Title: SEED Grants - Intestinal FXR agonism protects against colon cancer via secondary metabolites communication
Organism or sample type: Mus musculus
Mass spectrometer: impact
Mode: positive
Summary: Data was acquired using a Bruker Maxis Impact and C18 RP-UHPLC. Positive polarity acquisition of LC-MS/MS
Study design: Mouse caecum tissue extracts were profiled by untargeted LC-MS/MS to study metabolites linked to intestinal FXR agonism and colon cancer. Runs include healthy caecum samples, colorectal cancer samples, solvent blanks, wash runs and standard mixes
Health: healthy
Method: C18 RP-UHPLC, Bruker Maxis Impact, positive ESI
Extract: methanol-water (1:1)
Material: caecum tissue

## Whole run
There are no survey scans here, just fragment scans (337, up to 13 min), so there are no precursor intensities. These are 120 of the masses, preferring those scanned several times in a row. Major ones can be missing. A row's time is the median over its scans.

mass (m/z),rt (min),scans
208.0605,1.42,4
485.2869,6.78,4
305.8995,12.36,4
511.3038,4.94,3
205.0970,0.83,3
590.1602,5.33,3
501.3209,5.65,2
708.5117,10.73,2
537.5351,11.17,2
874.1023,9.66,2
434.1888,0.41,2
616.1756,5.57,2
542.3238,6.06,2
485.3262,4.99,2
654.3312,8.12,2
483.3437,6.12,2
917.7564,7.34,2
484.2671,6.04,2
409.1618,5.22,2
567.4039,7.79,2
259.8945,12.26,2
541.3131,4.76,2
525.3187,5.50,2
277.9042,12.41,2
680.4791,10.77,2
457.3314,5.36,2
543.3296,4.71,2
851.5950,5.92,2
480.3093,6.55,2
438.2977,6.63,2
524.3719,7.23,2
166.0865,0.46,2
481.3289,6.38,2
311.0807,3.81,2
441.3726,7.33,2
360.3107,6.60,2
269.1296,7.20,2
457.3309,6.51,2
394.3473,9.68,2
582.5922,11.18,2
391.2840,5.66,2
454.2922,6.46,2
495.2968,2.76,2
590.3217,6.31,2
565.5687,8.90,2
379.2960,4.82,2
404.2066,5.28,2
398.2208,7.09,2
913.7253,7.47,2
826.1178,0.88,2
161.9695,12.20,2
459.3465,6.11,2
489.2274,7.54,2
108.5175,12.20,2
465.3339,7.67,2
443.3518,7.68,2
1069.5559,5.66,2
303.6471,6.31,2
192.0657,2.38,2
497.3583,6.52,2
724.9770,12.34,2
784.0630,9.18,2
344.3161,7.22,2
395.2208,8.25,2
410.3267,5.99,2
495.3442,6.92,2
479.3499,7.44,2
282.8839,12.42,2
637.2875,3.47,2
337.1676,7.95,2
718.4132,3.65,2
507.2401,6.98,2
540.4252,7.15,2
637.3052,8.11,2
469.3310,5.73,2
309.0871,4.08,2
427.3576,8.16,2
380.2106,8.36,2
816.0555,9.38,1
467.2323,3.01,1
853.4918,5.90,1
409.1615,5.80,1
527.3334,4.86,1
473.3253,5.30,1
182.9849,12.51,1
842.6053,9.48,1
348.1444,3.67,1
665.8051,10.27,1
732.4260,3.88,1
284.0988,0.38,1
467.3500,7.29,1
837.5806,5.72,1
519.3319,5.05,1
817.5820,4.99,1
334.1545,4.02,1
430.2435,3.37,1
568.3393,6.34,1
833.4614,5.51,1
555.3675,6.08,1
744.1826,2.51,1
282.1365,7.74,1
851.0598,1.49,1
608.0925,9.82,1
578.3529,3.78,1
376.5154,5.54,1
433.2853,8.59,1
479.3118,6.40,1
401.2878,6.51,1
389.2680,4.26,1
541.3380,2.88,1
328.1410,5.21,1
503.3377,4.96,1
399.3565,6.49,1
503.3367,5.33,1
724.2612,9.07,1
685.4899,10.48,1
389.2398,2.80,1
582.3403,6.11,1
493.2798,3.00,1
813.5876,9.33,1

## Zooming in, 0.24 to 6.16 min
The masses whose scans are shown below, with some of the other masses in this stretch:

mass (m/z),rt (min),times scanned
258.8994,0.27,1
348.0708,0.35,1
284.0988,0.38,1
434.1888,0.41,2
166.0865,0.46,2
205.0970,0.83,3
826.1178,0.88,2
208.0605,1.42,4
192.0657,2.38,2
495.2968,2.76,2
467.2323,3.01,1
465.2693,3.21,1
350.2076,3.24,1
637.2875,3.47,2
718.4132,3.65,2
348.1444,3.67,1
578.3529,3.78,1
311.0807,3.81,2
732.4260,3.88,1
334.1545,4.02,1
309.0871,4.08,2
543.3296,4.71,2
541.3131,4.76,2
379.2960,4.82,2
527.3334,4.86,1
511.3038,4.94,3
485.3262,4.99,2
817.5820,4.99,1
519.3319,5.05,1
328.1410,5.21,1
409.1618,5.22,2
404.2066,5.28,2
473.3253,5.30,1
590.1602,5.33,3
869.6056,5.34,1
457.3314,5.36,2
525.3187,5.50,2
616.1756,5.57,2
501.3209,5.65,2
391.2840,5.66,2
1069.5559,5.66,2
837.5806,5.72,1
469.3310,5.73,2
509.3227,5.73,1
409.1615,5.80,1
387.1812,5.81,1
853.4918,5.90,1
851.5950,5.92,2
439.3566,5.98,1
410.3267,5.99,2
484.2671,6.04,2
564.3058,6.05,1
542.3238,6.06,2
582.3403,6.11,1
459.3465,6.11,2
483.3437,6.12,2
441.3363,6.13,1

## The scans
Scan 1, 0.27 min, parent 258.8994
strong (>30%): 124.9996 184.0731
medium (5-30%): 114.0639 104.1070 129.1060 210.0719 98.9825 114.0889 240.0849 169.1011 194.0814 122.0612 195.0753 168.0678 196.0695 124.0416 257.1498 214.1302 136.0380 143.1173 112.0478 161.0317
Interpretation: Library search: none. No confident formula.

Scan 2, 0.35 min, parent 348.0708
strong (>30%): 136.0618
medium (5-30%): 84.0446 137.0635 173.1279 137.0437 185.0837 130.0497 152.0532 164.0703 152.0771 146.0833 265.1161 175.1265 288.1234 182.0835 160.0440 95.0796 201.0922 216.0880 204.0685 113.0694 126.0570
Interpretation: Ion formula probably C10H15N5O7P+. (p = 0.66).
Peak assignments:
136.0618 C5H6N5+
130.0497 C5H8NO3+
84.0446 C4H6NO+
Ranked candidates for C10H14N5O7P [M+H]+:
0.22 adenosine 5'-monophosphate, Nc1ncnc2c1ncn2C1OC(COP(=O)(O)O)C(O)C1O
0.04 2'-Adenylic acid, Nc1ncnc2c1ncn2C1OC(CO)C(O)C1OP(=O)(O)O
0.74 other

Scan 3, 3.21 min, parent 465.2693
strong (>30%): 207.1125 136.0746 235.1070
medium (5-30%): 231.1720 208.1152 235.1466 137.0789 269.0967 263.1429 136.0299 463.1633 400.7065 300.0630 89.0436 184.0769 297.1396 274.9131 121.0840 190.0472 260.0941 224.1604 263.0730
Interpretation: Ion C23H37N4O6+, likely [M+H]+ of C23H36N4O6; structure open. (p = 0.76).
Peak assignments:
235.1070 C12H15N2O3+
231.1720 C14H21N3+•
224.1604 C8H22N3O4+
207.1125 C11H15N2O2+

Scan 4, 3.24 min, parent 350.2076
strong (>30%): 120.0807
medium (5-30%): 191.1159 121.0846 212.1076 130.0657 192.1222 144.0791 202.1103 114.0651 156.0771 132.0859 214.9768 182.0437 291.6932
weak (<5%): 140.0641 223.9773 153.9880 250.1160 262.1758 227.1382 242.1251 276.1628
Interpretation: Ion C18H28N3O4+, likely [M+H]+ of C18H27N3O4; structure open. (p = 0.77).
Peak assignments:
262.1758 C11H24N3O4+ (loss of C7H4)
227.1382 C11H19N2O3+
182.0437 C8H8NO4+
156.0771 C6H10N3O2+
153.9880 C4N3O4+
130.0657 C9H8N+
120.0807 C8H10N+
114.0651 C4H8N3O+
Ranked candidates for C18H27N3O4 [M+H]+:
0.07 Phe-Ala-Leu, CC(C)CC(NC(=O)C(C)NC(=O)C(N)Cc1ccccc1)C(=O)O
0.07 Ala-Phe-Leu, CC(C)CC(NC(=O)C(Cc1ccccc1)NC(=O)C(C)N)C(=O)O
0.07 Phe-Ala-Ile, CCC(C)C(NC(=O)C(C)NC(=O)C(N)Cc1ccccc1)C(=O)O
0.79 other

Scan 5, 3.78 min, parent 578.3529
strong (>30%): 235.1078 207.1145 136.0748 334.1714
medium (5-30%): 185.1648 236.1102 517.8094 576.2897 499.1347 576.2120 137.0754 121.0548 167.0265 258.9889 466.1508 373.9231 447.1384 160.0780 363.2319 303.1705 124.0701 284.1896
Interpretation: Ion C29H48N5O7+, likely [M+H]+ of C29H47N5O7; structure open. This scan alone may not settle the call. (p = 0.88).
Peak assignments:
334.1714 C12H24N5O6+
303.1705 C17H23N2O3+
235.1078 C12H15N2O3+
185.1648 C10H21N2O+
136.0748 C8H10NO+

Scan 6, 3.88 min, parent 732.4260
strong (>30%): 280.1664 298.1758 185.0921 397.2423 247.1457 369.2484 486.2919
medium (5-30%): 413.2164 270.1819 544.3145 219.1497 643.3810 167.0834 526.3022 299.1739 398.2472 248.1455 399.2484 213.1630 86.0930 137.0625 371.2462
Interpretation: Ion formula probably C36H58N7O9+. (p = 0.69).
Peak assignments:
643.3810 C33H51N6O7+ (loss of C3H7NO2)
544.3145 C30H44N2O7+•
526.3022 C28H40N5O5+
486.2919 C22H40N5O7+
413.2164 C21H33O8+
397.2423 C18H37O9+
371.2462 C23H33NO3+•
299.1739 C16H21N5O+•
298.1758 C14H24N3O4+
280.1664 C16H24O4+•
248.1455 C7H18N7O3+
219.1497 C13H19N2O+
213.1630 C16H21+
185.0921 C8H13N2O3+

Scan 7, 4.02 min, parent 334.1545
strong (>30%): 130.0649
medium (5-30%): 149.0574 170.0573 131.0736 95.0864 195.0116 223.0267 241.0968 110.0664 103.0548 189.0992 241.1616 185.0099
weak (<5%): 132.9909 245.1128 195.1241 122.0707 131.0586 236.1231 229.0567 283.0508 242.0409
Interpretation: Ion C20H20N3O2+, likely [M+H]+ of C20H19N3O2; structure open. (p = 0.80).
Peak assignments:
241.0968 C14H13N2O2+ (loss of C6H7N)
149.0574 C7H7N3O+•
130.0649 C9H8N+
122.0707 C6H8N3+
103.0548 C8H7+

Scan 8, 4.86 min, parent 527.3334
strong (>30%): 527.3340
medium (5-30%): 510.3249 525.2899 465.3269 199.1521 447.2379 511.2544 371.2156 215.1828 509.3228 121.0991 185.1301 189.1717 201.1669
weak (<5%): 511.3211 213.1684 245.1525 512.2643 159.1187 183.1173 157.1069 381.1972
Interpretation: Ion formula probably C30H48NaO6+.

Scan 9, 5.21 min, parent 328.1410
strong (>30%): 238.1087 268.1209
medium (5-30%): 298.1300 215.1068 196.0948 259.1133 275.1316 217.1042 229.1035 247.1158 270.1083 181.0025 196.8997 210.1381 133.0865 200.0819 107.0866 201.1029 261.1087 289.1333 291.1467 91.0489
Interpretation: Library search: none. No confident formula. Losses from the precursor: CH2O to 298.1300, C2H4O2 to 268.1209.

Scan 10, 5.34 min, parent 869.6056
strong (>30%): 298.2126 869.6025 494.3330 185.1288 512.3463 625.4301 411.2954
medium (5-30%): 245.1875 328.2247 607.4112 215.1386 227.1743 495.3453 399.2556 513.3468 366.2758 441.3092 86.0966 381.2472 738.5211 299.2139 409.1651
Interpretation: Ion C43H81N8O10+, likely [M+H]+ of C43H80N8O10; structure open. (p = 0.85).
Peak assignments:
869.6025 C43H81N8O10+ precursor
625.4301 C35H61O9+
607.4112 C26H55N8O8+
512.3463 C27H48N2O7+•
399.2556 C14H35N6O7+
381.2472 C18H37O8+
328.2247 C17H26N7+
298.2126 C15H28N3O3+
245.1875 C15H23N3+•
227.1743 C12H23N2O2+
215.1386 C10H19N2O3+
185.1288 C9H17N2O2+
86.0966 C5H12N+

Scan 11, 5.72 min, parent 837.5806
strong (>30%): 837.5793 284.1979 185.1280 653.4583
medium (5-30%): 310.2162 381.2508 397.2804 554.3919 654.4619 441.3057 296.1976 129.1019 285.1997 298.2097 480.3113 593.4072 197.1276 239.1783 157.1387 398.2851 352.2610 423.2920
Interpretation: Ion formula probably C42H77N8O9+. (p = 0.65).
Peak assignments:
837.5793 C42H77N8O9+ precursor
653.4583 C33H61N6O7+
423.2920 C17H39N6O6+
398.2851 C17H40N3O7+
381.2508 C20H29N8+
310.2162 C21H28NO+
296.1976 C17H28O4+•
239.1783 C18H23+
197.1276 C10H17N2O2+
185.1280 C9H17N2O2+
129.1019 C6H13N2O+

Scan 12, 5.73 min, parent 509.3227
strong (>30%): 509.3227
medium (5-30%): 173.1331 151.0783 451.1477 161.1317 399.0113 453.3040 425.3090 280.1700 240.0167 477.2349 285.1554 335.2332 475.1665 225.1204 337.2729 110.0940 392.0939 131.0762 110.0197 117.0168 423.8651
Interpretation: Ion formula C30H46NaO5+; adduct and structure open. Another ion of the same compound would help confirm this.

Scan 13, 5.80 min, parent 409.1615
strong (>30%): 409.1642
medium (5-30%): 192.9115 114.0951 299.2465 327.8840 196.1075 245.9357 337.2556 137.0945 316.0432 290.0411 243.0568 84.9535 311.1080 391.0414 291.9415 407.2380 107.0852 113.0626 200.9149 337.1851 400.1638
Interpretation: Ion formula probably C22H26NaO6+. This scan alone may not settle the call.

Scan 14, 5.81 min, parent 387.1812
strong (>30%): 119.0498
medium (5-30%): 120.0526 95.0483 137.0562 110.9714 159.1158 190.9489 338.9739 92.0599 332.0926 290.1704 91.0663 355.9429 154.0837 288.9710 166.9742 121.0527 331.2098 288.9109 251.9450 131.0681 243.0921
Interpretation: Ion formula probably C23H23N4O2+. (p = 0.56).
Peak assignments:
243.0921 C17H11N2+
159.1158 C12H15+
119.0498 C8H7O+
95.0483 C6H7O+

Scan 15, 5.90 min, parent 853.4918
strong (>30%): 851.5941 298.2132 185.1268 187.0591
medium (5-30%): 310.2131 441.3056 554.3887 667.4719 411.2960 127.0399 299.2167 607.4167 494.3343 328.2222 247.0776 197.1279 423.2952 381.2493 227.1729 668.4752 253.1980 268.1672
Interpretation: Ion formula probably C45H73O15+. This scan alone may not settle the call.

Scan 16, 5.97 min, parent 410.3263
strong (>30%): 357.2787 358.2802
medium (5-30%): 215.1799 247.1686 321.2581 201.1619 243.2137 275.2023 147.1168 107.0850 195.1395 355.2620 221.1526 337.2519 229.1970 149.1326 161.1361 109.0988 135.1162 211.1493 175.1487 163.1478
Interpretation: Ion C24H44NO4+, likely [M+NH4]+ of C24H40O4; structure open. (p = 0.90).
Peak assignments:
357.2787 C24H37O2+ (loss of 2 H2O + NH3)
321.2581 C24H33+
221.1526 C14H21O2+
215.1799 C16H23+
175.1487 C13H19+
163.1478 C12H19+
149.1326 C11H17+
147.1168 C11H15+
135.1162 C10H15+
107.0850 C8H11+
Ranked candidates for C24H40O4 [M+NH4]+:
0.28 Deoxycholic acid, CC(CCC(=O)O)C1CCC2C3CCC4CC(O)CCC4(C)C3CC(O)C12C
0.72 other

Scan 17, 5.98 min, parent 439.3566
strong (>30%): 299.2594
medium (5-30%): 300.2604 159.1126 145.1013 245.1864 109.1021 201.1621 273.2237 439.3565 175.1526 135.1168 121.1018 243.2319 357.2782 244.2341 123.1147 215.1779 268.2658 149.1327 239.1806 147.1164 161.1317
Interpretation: Ion formula probably C30H47O2+. Much of the strong signal is not assigned to this ion.

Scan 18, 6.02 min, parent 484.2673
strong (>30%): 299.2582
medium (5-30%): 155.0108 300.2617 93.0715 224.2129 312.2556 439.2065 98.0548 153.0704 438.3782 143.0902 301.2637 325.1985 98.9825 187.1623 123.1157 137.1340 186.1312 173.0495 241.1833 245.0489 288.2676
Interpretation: Ion formula probably C21H43NO9P+. (p = 0.61). Likely class: Glycerophospholipids.
Peak assignments:
299.2582 C18H35O3+
288.2676 C20H34N+
155.0108 C3H8O5P+
153.0704 C12H9+
123.1157 C9H15+

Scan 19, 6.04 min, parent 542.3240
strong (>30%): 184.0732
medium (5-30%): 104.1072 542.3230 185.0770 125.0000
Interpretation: LPC 20:5, C28H48NO7P, [M+H]+; lysophosphatidylcholine by its class-specific fragments.
Peak assignments:
542.3230 C28H49NO7P+ precursor
184.0732 C5H15NO4P+
125.0000 C2H6O4P+
104.1072 C5H14NO+

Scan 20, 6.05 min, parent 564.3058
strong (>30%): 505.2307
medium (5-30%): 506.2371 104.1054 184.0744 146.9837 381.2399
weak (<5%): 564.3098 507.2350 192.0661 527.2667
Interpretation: Appears at about the same time as scan 19, and together they fit one molecule, C28H48NO7P, as [M+H]+ there and [M+Na]+ here. A weak lead: LPC 20:5, C28H48NO7P, [M+Na]+. (p = 0.63).
Peak assignments:
564.3098 C28H48NNaO7P+ precursor
505.2307 C25H39NaO7P+ (loss of C3H9N)
192.0661 C10H10NO3+
146.9837 C4H4O4P+

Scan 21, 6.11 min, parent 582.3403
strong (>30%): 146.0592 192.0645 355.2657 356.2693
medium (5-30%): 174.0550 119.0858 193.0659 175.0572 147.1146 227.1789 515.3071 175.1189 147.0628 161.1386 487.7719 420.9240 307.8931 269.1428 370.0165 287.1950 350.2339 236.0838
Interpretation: Ion C34H48NO7+, likely [M+H]+ of C34H47NO7; structure open. This scan alone may not settle the call. (p = 0.77).
Peak assignments:
227.1789 C17H23+
192.0645 C10H10NO3+
174.0550 C10H8NO2+
146.0592 C9H8NO+
119.0858 C9H11+
Ranked candidates for C34H47NO7 [M+H]+:
0.12 CC(CCC(=O)O)C1CCC2C3C(O)CC4CC(OC(=O)CC5C(=O)Nc6ccccc65)CCC4(C)C3CC(O)C12C (in silico)
0.88 other

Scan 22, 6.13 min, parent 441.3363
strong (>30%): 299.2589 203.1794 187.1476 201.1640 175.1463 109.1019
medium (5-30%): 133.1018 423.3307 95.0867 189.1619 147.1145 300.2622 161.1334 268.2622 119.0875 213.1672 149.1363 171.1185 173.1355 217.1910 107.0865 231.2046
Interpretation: Ion formula C29H45O3+; adduct and structure open. This scan alone may not settle the call.

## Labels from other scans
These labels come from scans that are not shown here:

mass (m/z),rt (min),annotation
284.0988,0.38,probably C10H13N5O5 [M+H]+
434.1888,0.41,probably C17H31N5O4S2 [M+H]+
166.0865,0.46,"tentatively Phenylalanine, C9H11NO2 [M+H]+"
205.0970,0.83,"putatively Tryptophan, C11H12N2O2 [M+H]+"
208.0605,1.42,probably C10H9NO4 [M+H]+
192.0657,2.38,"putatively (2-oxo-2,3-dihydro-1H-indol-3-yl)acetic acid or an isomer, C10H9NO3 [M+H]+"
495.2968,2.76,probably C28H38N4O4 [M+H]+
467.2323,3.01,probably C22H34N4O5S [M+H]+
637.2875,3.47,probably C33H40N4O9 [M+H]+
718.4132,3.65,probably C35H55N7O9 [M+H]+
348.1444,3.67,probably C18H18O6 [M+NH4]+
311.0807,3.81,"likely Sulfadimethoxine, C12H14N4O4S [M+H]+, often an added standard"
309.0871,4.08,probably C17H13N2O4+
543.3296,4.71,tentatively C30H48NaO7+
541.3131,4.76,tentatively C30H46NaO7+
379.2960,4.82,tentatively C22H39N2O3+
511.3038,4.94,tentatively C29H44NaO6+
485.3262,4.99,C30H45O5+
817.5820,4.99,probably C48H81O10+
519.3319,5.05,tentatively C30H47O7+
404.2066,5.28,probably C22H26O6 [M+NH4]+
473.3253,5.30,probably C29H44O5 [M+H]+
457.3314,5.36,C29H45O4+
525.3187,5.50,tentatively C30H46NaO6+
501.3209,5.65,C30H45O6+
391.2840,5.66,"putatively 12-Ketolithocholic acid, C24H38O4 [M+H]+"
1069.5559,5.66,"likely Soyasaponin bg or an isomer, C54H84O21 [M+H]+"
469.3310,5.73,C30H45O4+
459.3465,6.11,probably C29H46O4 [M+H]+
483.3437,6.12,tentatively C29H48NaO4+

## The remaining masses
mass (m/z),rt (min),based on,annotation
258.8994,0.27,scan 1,unknown
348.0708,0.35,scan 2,tentatively C10H15N5O7P+
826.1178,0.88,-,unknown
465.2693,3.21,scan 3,probably C23H36N4O6 [M+H]+
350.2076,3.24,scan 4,probably C18H27N3O4 [M+H]+
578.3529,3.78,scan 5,probably C29H47N5O7 [M+H]+
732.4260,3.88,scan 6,tentatively C36H58N7O9+
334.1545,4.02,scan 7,probably C20H19N3O2 [M+H]+
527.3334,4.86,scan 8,tentatively C30H48NaO6+
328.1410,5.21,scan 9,unknown
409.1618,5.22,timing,probably [M+Na]+ of the molecule that gives 404.2066 (C22H26O6)
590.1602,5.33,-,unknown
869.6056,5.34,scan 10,probably C43H80N8O10 [M+H]+
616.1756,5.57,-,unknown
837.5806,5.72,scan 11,tentatively C42H77N8O9+
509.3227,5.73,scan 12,probably C30H46NaO5+
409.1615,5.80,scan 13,tentatively C22H26NaO6+
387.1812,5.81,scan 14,tentatively C23H23N4O2+
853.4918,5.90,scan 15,tentatively C45H73O15+
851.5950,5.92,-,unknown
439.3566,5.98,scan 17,tentatively C30H47O2+ (the spectrum may be mixed)
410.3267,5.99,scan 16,probably C24H40O4 [M+NH4]+
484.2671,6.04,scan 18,tentatively C21H43NO9P+
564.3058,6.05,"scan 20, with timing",probably [M+Na]+ of the molecule that gives 542.3238 (LPC 20:5)
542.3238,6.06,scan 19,"LPC 20:5, C28H48NO7P [M+H]+"
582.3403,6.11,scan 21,probably C34H47NO7 [M+H]+
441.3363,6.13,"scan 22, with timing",probably [M+H-H2O]+ of the molecule that gives 459.3465 (C29H46O4)

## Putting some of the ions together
- At 5.28 min, 2 masses probably come from one molecule, C22H26O6: 404.2066 [M+NH4]+ and 409.1618 [M+Na]+.
- At 6.06 min, 2 masses probably come from one molecule, LPC 20:5 (C28H48NO7P): 542.3238 [M+H]+ and 564.3058 [M+Na]+.
- At 6.11 min, 2 masses probably come from one molecule, C29H46O4: 459.3465 [M+H]+ and 441.3363 [M+H-H2O]+.